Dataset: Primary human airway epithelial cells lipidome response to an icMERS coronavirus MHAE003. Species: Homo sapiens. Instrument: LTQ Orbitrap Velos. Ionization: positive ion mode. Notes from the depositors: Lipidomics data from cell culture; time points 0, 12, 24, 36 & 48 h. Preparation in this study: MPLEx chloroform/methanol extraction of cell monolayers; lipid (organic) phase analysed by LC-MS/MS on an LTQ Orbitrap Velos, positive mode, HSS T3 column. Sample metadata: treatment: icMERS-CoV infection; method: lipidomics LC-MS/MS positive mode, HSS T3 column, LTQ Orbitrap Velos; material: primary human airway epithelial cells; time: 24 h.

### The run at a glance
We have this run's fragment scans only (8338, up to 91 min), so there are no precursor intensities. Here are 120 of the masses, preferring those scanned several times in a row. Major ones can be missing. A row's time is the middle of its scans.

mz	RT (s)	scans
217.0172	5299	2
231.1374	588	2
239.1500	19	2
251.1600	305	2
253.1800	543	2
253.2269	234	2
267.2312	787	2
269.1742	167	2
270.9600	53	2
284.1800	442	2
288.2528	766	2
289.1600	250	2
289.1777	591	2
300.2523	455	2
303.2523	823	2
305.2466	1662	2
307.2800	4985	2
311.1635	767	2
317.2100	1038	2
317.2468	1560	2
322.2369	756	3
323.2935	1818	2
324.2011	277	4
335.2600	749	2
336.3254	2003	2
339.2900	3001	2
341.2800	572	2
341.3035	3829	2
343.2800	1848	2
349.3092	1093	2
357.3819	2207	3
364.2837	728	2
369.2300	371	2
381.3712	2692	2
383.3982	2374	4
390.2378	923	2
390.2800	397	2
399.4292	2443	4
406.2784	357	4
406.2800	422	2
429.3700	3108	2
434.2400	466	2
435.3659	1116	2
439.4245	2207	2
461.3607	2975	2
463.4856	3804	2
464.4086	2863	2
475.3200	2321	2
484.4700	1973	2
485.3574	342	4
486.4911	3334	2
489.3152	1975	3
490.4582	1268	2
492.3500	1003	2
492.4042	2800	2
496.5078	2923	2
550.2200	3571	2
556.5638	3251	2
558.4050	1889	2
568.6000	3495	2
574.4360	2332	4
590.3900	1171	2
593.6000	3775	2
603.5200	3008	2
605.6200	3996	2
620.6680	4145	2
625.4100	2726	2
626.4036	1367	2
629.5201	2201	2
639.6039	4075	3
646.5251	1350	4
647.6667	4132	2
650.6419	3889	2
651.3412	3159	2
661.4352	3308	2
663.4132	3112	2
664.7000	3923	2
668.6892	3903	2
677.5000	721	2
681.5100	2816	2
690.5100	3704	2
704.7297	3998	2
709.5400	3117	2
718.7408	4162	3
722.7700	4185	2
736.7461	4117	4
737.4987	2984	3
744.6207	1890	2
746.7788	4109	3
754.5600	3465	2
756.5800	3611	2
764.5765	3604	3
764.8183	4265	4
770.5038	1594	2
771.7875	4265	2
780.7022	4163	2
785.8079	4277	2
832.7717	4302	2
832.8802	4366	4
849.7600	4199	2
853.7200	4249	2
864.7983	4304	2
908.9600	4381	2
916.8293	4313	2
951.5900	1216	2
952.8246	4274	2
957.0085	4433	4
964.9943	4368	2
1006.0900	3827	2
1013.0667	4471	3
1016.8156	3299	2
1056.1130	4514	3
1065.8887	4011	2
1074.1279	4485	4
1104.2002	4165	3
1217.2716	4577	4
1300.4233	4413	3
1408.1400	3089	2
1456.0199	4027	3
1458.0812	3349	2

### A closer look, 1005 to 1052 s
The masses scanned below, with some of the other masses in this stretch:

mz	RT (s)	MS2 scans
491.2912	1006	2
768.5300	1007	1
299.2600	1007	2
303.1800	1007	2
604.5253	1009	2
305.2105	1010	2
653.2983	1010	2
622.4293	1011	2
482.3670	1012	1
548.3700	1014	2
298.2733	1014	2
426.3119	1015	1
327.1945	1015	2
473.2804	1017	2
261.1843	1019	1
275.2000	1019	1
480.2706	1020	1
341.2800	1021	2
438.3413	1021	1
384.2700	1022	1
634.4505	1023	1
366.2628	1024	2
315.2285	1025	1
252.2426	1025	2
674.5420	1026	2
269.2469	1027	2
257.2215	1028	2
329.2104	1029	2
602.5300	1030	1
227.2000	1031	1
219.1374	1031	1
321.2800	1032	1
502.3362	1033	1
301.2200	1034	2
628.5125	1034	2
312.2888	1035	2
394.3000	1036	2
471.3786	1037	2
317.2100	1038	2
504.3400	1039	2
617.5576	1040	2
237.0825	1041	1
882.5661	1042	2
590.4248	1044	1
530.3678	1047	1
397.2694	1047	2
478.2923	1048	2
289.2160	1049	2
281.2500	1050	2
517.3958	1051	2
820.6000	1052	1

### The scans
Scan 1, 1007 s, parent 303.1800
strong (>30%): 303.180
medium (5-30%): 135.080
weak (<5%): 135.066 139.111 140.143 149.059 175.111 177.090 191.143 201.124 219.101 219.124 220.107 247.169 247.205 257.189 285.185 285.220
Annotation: Small ions: 140.143 C9H18N+. Formula candidates: C16H23N4O2+ 0.24. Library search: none.

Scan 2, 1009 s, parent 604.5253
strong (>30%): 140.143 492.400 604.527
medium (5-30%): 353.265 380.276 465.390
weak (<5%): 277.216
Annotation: Reads as inorganic or metal-containing ion. This scan alone may not settle the call.

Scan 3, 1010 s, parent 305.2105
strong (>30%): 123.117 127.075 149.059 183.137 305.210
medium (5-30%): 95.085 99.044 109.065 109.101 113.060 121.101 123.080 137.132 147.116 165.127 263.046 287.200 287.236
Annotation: Likely formula C19H28O3 ([M+H]+, ion C19H29O3+).
Peak formulas, by exact mass: 95.085 = C7H11+; 99.044 = C5H7O2+; 109.065 = C7H9O+; 109.101 = C8H13+; 113.060 = C6H9O2+; 121.101 = C9H13+; 123.080 = C8H11O+; 123.117 = C9H15+; 127.075 = C7H11O2+; 137.132 = C10H17+; 147.116 = C11H15+; 149.059 = C9H9O2+; 165.127 = C11H17O+; 183.137 = C11H19O2+; 287.200 = C19H27O2+ (loss of H2O); 305.210 = precursor

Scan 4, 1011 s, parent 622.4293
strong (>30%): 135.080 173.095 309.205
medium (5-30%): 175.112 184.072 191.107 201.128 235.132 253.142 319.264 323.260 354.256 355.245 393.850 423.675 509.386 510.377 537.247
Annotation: Likely formula C35H56O8 ([M+NH4]+, ion C35H60NO8+). Class: Benzene and substituted derivatives.
Peak formulas, by exact mass: 135.080 = C9H11O+; 173.095 = C12H13O+; 175.112 = C12H15O+; 191.107 = C12H15O2+; 201.128 = C14H17O+; 235.132 = C14H19O3+; 253.142 = C14H21O4+; 309.205 = C18H29O4+; 319.264 = C21H35O2+; 355.245 = C20H35O5+; 510.377 = C29H52NO6+

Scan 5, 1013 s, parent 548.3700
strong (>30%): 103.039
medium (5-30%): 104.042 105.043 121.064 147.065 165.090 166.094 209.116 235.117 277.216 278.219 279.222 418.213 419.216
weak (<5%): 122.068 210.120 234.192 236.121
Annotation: Ion formula probably C28H55NO7P+. This scan alone may not settle the call.
Peak formulas, by exact mass: 103.039 = C4H7O3+; 121.064 = C8H9O+; 147.065 = C6H11O4+; 165.090 = C10H13O2+; 209.116 = C12H17O3+; 277.216 = C18H29O2+; 419.216 = C20H36O7P+

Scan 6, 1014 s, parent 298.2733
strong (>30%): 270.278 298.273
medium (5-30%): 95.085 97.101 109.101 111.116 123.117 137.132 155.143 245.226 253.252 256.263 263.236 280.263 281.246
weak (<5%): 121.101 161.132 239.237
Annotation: The ion is C18H36NO2+.
Peak formulas, by exact mass: 95.085 = C7H11+; 97.101 = C7H13+; 109.101 = C8H13+; 111.116 = C8H15+; 123.117 = C9H15+; 137.132 = C10H17+; 155.143 = C10H19O+; 161.132 = C12H17+; 245.226 = C18H29+ (loss of 2 H2O + NH3); 253.252 = C17H33O+ (loss of CH3NO); 256.263 = C16H34NO+ (loss of C2H2O); 263.236 = C18H31O+ (loss of H2O + NH3); 270.278 = C17H36NO+ (loss of CO); 280.263 = C18H34NO+ (loss of H2O); 281.246 = C18H33O2+ (loss of NH3); 298.273 = precursor

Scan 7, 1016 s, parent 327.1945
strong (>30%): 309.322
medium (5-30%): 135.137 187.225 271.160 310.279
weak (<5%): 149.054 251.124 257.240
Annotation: The ion is C21H27O3+. This scan alone may not settle the call. Some main peaks are unassigned, so the spectrum may be mixed.

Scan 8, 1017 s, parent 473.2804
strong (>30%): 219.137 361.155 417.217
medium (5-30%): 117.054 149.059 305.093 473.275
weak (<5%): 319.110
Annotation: Precursor loses C4H8 to 417.217. Small ions: 117.054 C5H9O3+. No confident formula. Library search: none.

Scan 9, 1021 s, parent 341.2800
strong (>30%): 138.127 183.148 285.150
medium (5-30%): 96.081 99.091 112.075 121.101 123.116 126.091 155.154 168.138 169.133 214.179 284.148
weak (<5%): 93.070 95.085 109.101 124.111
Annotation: Ion formula probably C19H37N2O3+.
Peak formulas, by exact mass: 96.081 = C6H10N+; 99.091 = C5H11N2+; 112.075 = C6H10NO+; 121.101 = C9H13+; 123.116 = C9H15+; 126.091 = C7H12NO+; 138.127 = C9H16N+; 155.154 = C9H19N2+; 168.138 = C10H18NO+; 169.133 = C9H17N2O+; 183.148 = C10H19N2O+; 214.179 = C12H24NO2+

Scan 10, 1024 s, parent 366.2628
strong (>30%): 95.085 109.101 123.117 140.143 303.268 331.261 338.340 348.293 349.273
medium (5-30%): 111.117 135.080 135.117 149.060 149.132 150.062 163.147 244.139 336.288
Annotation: Ion formula probably C21H36NO4+. This scan alone may not settle the call.

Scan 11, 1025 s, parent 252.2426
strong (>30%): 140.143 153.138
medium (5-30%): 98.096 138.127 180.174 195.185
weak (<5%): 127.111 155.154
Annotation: Likely formula C15H29N3 ([M+H]+, ion C15H30N3+).
Peak formulas, by exact mass: 98.096 = C6H12N+; 138.127 = C9H16N+; 140.143 = C9H18N+; 153.138 = C9H17N2+ (loss of C6H13N); 155.154 = C9H19N2+ (loss of C6H11N); 180.174 = C12H22N+ (loss of C3H8N2); 195.185 = C12H23N2+ (loss of C3H7N)

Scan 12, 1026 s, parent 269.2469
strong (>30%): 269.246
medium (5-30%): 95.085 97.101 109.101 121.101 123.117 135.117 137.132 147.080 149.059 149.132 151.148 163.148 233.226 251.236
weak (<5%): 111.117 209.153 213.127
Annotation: Likely formula C17H32O2 ([M+H]+, ion C17H33O2+).
Peak formulas, by exact mass: 95.085 = C7H11+; 97.101 = C7H13+; 109.101 = C8H13+; 111.117 = C8H15+; 121.101 = C9H13+; 123.117 = C9H15+; 135.117 = C10H15+; 137.132 = C10H17+; 151.148 = C11H19+; 233.226 = C17H29+ (loss of 2 H2O); 251.236 = C17H31O+ (loss of H2O); 269.246 = precursor

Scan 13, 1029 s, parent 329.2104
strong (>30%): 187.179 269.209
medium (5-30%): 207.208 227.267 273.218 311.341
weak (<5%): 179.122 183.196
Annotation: The ion is C21H29O3+. This scan alone may not settle the call. Some main peaks are unassigned, so the spectrum may be mixed.

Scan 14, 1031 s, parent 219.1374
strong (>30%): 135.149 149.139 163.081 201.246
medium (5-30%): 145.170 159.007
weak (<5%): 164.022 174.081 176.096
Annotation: No confident formula. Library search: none.

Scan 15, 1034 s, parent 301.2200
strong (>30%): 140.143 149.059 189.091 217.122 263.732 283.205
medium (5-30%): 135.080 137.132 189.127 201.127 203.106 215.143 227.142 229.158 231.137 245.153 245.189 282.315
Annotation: Small ions: 137.132 C10H17+. No confident formula. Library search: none.

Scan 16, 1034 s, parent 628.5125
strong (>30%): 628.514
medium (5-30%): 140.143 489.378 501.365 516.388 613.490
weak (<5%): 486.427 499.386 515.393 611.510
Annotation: Reads as inorganic or metal-containing ion. This scan alone may not settle the call.

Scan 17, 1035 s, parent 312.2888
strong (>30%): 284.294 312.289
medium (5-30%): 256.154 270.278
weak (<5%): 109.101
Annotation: Likely formula C19H37NO2 ([M+H]+, ion C19H38NO2+).
Ranked candidates for C19H37NO2 [M+H]+: N-formyloctadecanamide, CCCCCCCCCCCCCCCCCC(=O)NC=O, p=0.19; none of these, p=0.81
Peak formulas, by exact mass: 270.278 = C17H36NO+ (loss of C2H2O); 284.294 = C18H38NO+ (loss of CO); 312.289 = precursor

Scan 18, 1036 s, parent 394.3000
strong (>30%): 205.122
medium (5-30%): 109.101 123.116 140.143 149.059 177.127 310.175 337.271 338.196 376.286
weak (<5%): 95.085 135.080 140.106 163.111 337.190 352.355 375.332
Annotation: Small ions: 140.143 C9H18N+, 123.116 C9H15+, 109.101 C8H13+. No confident formula. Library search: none.

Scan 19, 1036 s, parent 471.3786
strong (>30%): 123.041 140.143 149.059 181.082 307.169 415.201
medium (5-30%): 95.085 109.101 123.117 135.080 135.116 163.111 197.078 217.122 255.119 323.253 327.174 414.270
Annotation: Small ions: 140.143 C9H18N+, 123.117 C9H15+, 109.101 C8H13+, 95.085 C7H11+. No confident formula. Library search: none.

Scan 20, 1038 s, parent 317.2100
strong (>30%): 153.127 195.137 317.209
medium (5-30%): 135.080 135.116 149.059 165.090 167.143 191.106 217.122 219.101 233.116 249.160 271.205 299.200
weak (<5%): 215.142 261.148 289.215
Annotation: The ion is C20H29O3+.
Peak formulas, by exact mass: 135.080 = C9H11O+; 135.116 = C10H15+; 149.059 = C9H9O2+; 153.127 = C10H17O+; 165.090 = C10H13O2+; 167.143 = C11H19O+; 191.106 = C12H15O2+; 195.137 = C12H19O2+; 215.142 = C15H19O+; 217.122 = C14H17O2+; 219.101 = C13H15O3+ (loss of C7H14); 233.116 = C14H17O3+ (loss of C6H12); 261.148 = C16H21O3+ (loss of C4H8); 271.205 = C19H27O+ (loss of CH2O2); 289.215 = C19H29O2+ (loss of CO); 299.200 = C20H27O2+ (loss of H2O); 317.209 = precursor

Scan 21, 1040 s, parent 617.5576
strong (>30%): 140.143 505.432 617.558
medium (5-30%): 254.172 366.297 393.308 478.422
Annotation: Reads as inorganic or metal-containing ion. This scan alone may not settle the call.

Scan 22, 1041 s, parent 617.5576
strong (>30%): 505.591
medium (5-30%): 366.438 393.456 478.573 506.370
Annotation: Reads as inorganic or metal-containing ion. This scan alone may not settle the call.

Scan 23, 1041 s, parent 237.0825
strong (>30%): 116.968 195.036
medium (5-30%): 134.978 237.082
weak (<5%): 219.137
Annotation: Reads as inorganic or metal-containing ion.

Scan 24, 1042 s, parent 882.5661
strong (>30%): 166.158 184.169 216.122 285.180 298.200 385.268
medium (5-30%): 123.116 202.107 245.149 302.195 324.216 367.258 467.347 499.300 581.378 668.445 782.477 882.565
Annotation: Small ions: 166.158 C11H20N+, 123.116 C9H15+. No confident formula. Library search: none.

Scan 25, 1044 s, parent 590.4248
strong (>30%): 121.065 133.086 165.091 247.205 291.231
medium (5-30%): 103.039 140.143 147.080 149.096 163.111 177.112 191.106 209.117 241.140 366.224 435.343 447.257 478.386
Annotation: [M+NH4]+ of C31H56O9; a weak lead is CCCCCCCCCc1ccc(OCCOCCOCCOCCOCCOCCOCCOCCO)cc1 or something close to it.
Ranked candidates for C31H56O9 [M+NH4]+: CCCCCCCCCc1ccc(OCCOCCOCCOCCOCCOCCOCCOCCO)cc1, p=0.26; CCCCCCC(C)(C)c1ccc(OCCOCCOCCOCCOCCOCCOCCOCCO)cc1, p=0.11; none of these, p=0.63
Peak formulas, by exact mass: 103.039 = C4H7O3+; 121.065 = C8H9O+; 147.080 = C10H11O+; 149.096 = C10H13O+; 163.111 = C11H15O+; 165.091 = C10H13O2+; 191.106 = C12H15O2+; 209.117 = C12H17O3+; 247.205 = C17H27O+; 291.231 = C19H31O2+; 447.257 = C22H39O9+; 478.386 = C29H52NO4+

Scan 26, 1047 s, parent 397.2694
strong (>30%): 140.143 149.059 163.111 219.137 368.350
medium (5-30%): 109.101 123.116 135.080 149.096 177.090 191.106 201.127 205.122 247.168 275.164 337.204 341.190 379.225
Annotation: Small ions: 140.143 C9H18N+, 123.116 C9H15+, 109.101 C8H13+. No confident formula. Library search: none.

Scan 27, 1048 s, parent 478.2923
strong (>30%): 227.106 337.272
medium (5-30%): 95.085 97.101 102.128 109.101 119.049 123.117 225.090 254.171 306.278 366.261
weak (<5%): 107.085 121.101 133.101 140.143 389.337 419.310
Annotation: Level 3: LPE 18:2 | C23H44NO7P | [M+H]+. Double-bond position and branching are not determined.
Peak formulas, by exact mass: 95.085 = C7H11+; 97.101 = C7H13+; 102.128 = C6H16N+; 109.101 = C8H13+; 119.049 = C8H7O+; 121.101 = C9H13+; 123.117 = C9H15+; 140.143 = C9H18N+; 225.090 = C15H13O2+; 227.106 = C15H15O2+; 306.278 = C20H36NO+; 337.272 = C21H37O3+

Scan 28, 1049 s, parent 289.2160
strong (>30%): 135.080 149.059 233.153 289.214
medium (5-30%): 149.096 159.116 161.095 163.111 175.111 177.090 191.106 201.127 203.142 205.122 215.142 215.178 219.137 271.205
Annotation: The ion is C19H29O2+.
Peak formulas, by exact mass: 135.080 = C9H11O+; 149.059 = C9H9O2+; 149.096 = C10H13O+; 159.116 = C12H15+; 161.095 = C11H13O+; 163.111 = C11H15O+; 175.111 = C12H15O+; 177.090 = C11H13O2+; 191.106 = C12H15O2+ (loss of C7H14); 201.127 = C14H17O+ (loss of C5H12O); 203.142 = C14H19O+ (loss of C5H10O); 205.122 = C13H17O2+ (loss of C6H12); 215.142 = C15H19O+ (loss of C4H10O); 215.178 = C16H23+ (loss of C3H6O2); 219.137 = C14H19O2+ (loss of C5H10); 233.153 = C15H21O2+ (loss of C4H8); 271.205 = C19H27O+ (loss of H2O); 289.214 = precursor

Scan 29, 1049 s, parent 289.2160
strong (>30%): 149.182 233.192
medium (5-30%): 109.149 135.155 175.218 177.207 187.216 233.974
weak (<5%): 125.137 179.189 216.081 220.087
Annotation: The ion is C19H29O2+. This scan alone may not settle the call.

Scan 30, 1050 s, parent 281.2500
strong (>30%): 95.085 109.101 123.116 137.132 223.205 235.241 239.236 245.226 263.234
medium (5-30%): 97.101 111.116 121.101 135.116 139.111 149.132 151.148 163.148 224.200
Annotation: No confident formula. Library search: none.

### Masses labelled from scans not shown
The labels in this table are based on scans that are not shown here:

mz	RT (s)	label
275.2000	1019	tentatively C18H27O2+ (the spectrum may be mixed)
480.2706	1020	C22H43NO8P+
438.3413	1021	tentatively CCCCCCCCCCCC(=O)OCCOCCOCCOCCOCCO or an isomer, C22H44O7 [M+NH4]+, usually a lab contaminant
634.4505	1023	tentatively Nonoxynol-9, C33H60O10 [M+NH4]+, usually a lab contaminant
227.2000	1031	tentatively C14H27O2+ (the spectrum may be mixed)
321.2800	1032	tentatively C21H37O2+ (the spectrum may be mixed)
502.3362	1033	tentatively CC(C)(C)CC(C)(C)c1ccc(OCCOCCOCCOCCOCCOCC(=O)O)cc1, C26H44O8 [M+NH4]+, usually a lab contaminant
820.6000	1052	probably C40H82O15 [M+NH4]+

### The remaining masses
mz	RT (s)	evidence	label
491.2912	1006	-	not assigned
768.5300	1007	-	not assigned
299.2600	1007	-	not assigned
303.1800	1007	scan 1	not assigned
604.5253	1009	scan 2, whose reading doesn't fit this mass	not assigned
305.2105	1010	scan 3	probably C19H28O3 [M+H]+
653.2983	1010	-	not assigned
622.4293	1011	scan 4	probably C35H56O8 [M+NH4]+
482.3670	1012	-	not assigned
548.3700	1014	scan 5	tentatively C28H55NO7P+
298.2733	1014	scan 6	C18H36NO2+
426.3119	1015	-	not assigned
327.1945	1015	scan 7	probably C21H27O3+ (the spectrum may be mixed)
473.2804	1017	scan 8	not assigned
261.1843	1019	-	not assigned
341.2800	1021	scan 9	tentatively C19H37N2O3+
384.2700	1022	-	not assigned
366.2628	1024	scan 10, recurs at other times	tentatively C21H36NO4+ (perhaps background, or a peak's tail)
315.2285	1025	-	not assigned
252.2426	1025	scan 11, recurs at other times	probably C15H29N3 [M+H]+ (perhaps background, or a peak's tail)
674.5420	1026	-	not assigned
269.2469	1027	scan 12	probably C17H32O2 [M+H]+
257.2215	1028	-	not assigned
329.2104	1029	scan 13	probably C21H29O3+ (the spectrum may be mixed)
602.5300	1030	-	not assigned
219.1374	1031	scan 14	not assigned
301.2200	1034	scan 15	not assigned
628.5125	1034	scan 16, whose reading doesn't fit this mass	not assigned
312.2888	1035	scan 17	probably C19H37NO2 [M+H]+
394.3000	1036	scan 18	not assigned
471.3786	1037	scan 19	not assigned
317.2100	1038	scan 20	C20H29O3+
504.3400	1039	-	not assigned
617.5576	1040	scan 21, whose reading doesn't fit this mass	not assigned
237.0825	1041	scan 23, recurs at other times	probably an inorganic or metal-containing ion (perhaps background, or a peak's tail)
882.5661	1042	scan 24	not assigned
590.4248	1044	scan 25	tentatively CCCCCCCCCc1ccc(OCCOCCOCCOCCOCCOCCOCCOCCO)cc1 or an isomer, C31H56O9 [M+NH4]+, usually a lab contaminant
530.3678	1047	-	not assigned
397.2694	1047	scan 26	not assigned
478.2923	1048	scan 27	LPE 18:2, C23H44NO7P [M+H]+
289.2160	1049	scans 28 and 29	C19H29O2+
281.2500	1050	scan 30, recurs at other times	not assigned (perhaps background, or a peak's tail)
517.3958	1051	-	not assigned